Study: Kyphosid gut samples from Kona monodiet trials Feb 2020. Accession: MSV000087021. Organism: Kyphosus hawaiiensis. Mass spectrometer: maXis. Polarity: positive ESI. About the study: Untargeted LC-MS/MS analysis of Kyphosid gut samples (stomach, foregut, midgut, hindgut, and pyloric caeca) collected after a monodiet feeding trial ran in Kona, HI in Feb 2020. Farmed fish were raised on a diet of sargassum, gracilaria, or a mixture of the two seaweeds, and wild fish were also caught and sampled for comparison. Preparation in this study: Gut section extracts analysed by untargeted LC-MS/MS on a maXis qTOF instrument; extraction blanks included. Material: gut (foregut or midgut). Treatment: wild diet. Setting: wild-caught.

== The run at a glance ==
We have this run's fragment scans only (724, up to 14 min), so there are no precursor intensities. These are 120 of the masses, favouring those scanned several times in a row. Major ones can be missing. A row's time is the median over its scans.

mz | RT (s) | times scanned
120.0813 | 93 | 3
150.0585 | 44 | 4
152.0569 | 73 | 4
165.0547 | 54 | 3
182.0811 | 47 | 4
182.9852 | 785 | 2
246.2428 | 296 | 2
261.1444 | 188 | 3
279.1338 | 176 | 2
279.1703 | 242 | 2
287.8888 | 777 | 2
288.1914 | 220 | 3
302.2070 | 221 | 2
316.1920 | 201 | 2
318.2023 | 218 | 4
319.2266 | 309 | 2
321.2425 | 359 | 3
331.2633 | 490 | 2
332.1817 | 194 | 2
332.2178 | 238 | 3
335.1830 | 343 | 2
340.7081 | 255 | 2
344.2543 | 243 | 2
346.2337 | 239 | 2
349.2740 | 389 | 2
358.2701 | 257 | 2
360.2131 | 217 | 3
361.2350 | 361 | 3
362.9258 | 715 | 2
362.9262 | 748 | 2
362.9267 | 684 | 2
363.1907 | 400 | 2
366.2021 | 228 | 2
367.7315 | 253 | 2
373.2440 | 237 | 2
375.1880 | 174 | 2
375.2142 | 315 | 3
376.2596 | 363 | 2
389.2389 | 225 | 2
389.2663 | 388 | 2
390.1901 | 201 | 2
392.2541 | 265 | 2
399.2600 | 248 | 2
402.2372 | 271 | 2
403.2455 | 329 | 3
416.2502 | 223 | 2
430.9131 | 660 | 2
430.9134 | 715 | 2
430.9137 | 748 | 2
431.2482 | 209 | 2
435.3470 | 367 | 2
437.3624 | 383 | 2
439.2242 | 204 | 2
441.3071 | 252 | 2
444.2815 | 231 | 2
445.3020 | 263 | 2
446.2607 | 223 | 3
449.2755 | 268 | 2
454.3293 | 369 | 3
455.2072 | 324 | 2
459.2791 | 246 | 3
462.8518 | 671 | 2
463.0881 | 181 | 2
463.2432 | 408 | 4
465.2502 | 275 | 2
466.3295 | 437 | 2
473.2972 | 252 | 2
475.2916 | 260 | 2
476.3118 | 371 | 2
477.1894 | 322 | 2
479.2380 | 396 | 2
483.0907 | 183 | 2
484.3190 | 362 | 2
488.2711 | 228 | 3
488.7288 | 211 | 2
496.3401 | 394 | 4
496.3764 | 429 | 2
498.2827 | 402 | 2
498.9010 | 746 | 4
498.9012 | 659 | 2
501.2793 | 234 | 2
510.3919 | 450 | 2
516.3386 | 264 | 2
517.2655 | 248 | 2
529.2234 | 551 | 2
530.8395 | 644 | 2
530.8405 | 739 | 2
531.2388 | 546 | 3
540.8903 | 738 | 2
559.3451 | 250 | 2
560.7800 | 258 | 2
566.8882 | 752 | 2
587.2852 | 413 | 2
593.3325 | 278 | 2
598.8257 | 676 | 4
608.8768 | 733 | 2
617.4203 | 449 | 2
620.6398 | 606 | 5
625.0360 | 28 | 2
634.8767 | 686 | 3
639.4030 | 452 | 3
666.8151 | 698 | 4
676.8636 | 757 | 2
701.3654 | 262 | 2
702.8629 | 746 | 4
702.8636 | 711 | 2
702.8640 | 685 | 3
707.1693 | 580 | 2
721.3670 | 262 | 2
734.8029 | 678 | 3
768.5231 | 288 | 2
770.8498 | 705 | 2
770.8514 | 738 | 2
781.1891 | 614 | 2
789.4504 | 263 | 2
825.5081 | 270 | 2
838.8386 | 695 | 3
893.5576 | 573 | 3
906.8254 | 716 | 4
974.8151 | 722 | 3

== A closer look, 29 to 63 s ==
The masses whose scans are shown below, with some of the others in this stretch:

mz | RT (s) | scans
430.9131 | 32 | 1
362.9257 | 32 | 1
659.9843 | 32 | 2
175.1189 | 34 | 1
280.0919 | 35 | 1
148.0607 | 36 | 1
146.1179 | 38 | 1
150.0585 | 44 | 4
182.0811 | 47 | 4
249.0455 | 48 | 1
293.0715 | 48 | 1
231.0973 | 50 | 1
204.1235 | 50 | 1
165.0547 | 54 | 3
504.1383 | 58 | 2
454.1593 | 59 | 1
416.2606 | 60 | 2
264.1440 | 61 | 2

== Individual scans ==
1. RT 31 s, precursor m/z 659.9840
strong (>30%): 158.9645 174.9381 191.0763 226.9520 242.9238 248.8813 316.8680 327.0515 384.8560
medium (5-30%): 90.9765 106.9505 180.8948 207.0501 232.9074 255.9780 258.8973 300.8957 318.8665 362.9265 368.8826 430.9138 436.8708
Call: Likely inorganic or metal-containing ion.

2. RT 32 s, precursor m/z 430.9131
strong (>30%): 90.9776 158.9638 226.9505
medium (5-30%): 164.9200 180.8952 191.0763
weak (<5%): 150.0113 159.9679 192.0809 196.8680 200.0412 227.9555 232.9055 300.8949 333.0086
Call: Likely salt cluster ion.

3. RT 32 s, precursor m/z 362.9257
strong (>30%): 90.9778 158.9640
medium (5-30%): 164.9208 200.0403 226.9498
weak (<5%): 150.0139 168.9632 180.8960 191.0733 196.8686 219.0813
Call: Likely salt cluster ion.

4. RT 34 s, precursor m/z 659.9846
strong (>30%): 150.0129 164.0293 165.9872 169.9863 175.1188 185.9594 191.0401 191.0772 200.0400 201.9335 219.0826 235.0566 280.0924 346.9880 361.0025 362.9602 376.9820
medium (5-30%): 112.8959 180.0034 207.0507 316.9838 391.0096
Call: Likely inorganic or metal-containing ion. A better scan would help confirm this.

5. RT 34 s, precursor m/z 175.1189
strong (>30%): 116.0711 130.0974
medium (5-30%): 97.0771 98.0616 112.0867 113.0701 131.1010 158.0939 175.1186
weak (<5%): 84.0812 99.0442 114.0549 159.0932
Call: Likely Arginine, NC(N)=NCCCC(N)C(=O)O (C6H14N4O2, [M+H]+). Class: Carboxylic acids and derivatives.
Candidates for C6H14N4O2 [M+H]+, with the chance of each:
- Arginine, NC(N)=NCCCC(N)C(=O)O, p=89%
- other, p=11%
Fragment ions:
- m/z 84.0812 C5H10N+
- m/z 97.0771 C5H9N2+
- m/z 112.0867 C5H10N3+
- m/z 116.0711 C5H10NO2+
- m/z 130.0974 C5H12N3O+
- m/z 158.0939 C6H12N3O2+
- m/z 175.1186 precursor

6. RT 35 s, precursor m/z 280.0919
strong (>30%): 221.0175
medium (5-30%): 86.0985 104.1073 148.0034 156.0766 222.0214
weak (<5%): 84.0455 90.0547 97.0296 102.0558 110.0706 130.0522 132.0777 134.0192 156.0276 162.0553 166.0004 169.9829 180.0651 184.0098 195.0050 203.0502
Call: Ion formula probably C8H20NNaO6P+. A better scan would help confirm this.

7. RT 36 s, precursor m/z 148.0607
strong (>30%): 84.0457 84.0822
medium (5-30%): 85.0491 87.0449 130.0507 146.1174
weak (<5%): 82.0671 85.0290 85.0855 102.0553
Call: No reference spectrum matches. No formula scored well. Precursor loses CH2O2 + H2O to 84.0457. By mass alone: 130.0507 C5H8NO3+.

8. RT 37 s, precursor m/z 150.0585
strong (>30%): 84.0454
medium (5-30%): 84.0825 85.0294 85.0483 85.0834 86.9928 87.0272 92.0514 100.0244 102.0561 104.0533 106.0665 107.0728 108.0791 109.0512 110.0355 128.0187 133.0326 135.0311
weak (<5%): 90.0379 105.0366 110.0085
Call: Composition C5H12NO2S+; not identified further. A better scan would help confirm this.
Fragment ions:
- m/z 84.0454 C4H6NO+
- m/z 85.0294 C4H5O2+
- m/z 87.0272 C4H7S+
- m/z 90.0379 C3H8NS+
- m/z 102.0561 C4H8NO2+
- m/z 104.0533 C4H10NS+
- m/z 105.0366 C4H9OS+
- m/z 133.0326 C5H9O2S+

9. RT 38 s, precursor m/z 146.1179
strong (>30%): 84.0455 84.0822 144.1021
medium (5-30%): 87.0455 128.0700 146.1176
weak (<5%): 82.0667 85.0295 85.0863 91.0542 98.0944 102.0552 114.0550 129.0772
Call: Composition C7H16NO2+; not identified further. A better scan would help confirm this.

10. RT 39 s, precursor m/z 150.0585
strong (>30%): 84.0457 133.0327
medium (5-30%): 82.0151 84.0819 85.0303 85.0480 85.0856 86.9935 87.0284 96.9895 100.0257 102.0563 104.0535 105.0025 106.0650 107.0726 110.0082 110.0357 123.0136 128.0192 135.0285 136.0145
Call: Composition C5H12NO2S+; not identified further. A better scan would help confirm this.

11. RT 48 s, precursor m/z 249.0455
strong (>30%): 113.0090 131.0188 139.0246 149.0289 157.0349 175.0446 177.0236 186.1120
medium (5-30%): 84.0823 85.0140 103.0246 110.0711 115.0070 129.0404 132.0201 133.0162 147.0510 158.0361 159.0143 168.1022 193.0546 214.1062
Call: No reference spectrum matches. No formula scored well. Precursor loses C2H2O3 to 175.0446.

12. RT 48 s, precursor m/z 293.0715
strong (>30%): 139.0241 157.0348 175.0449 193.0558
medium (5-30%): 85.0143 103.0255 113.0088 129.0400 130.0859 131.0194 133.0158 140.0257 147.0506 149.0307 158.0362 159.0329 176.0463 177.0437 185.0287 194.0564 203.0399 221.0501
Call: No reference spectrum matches. No formula scored well. Precursor loses C6H10O5 to 131.0194, C6H12O6 to 113.0088.

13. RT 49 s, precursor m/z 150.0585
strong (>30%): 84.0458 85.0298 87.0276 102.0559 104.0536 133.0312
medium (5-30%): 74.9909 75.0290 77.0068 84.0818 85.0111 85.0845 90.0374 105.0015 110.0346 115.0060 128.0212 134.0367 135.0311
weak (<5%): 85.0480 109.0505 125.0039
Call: Likely formula C5H11NO2S ([M+H]+, ion C5H12NO2S+). A better scan would help confirm this.
Candidates for C5H11NO2S [M+H]+, with the chance of each:
- Methionine, CSCCC(N)C(=O)O, p=33%
- 4-amino-4-methylsulfanylbutanoic acid, CSC(N)CCC(=O)O, p=5%
- other, p=62%
Fragment ions:
- m/z 74.9909 C2H3OS+
- m/z 84.0818 C5H10N+
- m/z 85.0111 C4H5S+
- m/z 90.0374 C3H8NS+
- m/z 102.0559 C4H8NO2+
- m/z 104.0536 C4H10NS+
- m/z 105.0015 C3H5O2S+
- m/z 133.0312 C5H9O2S+

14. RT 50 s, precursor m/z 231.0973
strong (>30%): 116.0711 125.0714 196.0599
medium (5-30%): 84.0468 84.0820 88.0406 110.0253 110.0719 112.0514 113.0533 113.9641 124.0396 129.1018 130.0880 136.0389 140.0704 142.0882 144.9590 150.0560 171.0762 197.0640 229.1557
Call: Composition C9H15N2O5+; not identified further. Class: Carboxylic acids and derivatives. A better scan would help confirm this.
Fragment ions:
- m/z 88.0406 C3H6NO2+
- m/z 116.0711 C5H10NO2+
- m/z 124.0396 C6H6NO2+
- m/z 125.0714 C6H9N2O+
- m/z 129.1018 C6H13N2O+
- m/z 136.0389 C7H6NO2+
- m/z 140.0704 C7H10NO2+
- m/z 150.0560 C8H8NO2+
- m/z 171.0762 C7H11N2O3+

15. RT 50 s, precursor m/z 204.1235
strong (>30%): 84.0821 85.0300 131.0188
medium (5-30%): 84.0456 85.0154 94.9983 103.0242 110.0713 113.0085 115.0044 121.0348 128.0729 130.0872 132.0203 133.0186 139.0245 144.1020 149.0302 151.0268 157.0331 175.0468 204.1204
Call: Ion formula probably C9H18NO4+. Much of the strong signal is not assigned to this ion.

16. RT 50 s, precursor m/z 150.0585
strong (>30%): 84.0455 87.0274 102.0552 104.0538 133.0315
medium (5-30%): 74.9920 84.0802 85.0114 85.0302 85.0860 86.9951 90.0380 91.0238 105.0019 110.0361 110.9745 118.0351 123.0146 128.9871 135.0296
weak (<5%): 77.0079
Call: Likely formula C5H11NO2S ([M+H]+, ion C5H12NO2S+). A better scan would help confirm this.
Candidates for C5H11NO2S [M+H]+, with the chance of each:
- Methionine, CSCCC(N)C(=O)O, p=30%
- 4-amino-4-methylsulfanylbutanoic acid, CSC(N)CCC(=O)O, p=4%
- other, p=66%
Fragment ions:
- m/z 84.0455 C4H6NO+
- m/z 84.0802 C5H10N+
- m/z 85.0114 C4H5S+
- m/z 87.0274 C4H7S+
- m/z 90.0380 C3H8NS+
- m/z 102.0552 C4H8NO2+
- m/z 104.0538 C4H10NS+
- m/z 133.0315 C5H9O2S+

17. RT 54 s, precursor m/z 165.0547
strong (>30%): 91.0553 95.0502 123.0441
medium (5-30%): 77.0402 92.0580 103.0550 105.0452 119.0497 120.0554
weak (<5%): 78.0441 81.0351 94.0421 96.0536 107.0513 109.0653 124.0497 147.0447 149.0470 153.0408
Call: Ion formula probably C9H9O3+. A better scan would help confirm this.
Fragment ions:
- m/z 91.0553 C7H7+
- m/z 95.0502 C6H7O+
- m/z 103.0550 C8H7+
- m/z 119.0497 C8H7O+
- m/z 123.0441 C7H7O2+

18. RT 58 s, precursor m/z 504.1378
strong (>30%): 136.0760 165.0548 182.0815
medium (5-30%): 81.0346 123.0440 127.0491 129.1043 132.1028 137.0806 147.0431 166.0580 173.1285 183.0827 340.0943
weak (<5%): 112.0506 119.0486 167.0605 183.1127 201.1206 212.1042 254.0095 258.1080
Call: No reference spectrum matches. No formula scored well. By mass alone: 173.1285 C8H17N2O2+, 136.0760 C8H10NO+, 132.1028 C6H14NO2+, 123.0440 C7H7O2+. Possible markers: 136.0760 (tyrosine immonium).

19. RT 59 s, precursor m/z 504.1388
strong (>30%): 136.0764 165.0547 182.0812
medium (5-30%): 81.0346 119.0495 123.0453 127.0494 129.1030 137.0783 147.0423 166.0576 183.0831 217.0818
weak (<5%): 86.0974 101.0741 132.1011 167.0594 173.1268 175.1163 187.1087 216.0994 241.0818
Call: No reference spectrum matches. No formula scored well. By mass alone: 136.0764 C8H10NO+, 129.1030 C6H13N2O+. Possible markers: 136.0764 (tyrosine immonium).

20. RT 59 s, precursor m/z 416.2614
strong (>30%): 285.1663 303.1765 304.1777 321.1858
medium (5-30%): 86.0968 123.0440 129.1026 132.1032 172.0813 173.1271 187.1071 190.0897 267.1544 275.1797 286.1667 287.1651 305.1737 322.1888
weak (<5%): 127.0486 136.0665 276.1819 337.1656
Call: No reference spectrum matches. No formula scored well. By mass alone: 129.1026 C6H13N2O+, 123.0440 C7H7O2+, 86.0968 C5H12N+.

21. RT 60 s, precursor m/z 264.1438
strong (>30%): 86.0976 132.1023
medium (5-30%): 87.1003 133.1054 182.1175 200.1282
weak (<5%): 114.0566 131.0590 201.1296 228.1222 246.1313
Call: Likely formula C11H21NO6 ([M+H]+, ion C11H22NO6+). A better scan would help confirm this.
Candidates for C11H21NO6 [M+H]+, with the chance of each:
- CC(C)CC(NCC(=O)C(O)C(O)CO)C(=O)O, p=17%
- CC(C)CC(NCC1(O)OCC(O)C1O)C(=O)O (in silico), p=15%
- other, p=68%
Fragment ions:
- m/z 86.0976 C5H12N+
- m/z 132.1023 C6H14NO2+
- m/z 182.1175 C10H16NO2+
- m/z 200.1282 C10H18NO3+

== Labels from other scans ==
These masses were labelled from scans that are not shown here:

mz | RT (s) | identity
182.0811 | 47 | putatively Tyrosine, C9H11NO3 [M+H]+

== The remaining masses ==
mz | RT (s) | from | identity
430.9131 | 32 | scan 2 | probably a salt cluster ion
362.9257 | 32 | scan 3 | probably a salt cluster ion
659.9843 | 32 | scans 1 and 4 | probably an inorganic or metal-containing ion
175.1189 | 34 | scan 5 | likely Arginine, C6H14N4O2 [M+H]+
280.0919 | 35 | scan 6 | tentatively C8H20NNaO6P+
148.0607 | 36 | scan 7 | unknown
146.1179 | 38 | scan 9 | probably C7H16NO2+
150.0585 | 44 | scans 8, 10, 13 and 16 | probably C5H11NO2S [M+H]+
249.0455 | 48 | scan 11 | unknown
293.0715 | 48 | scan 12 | unknown
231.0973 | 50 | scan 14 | probably C9H15N2O5+
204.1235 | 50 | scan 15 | tentatively C9H18NO4+ (the spectrum may be mixed)
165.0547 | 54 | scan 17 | tentatively C9H9O3+
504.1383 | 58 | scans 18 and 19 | unknown
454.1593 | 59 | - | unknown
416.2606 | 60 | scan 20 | unknown
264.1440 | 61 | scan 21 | probably C11H21NO6 [M+H]+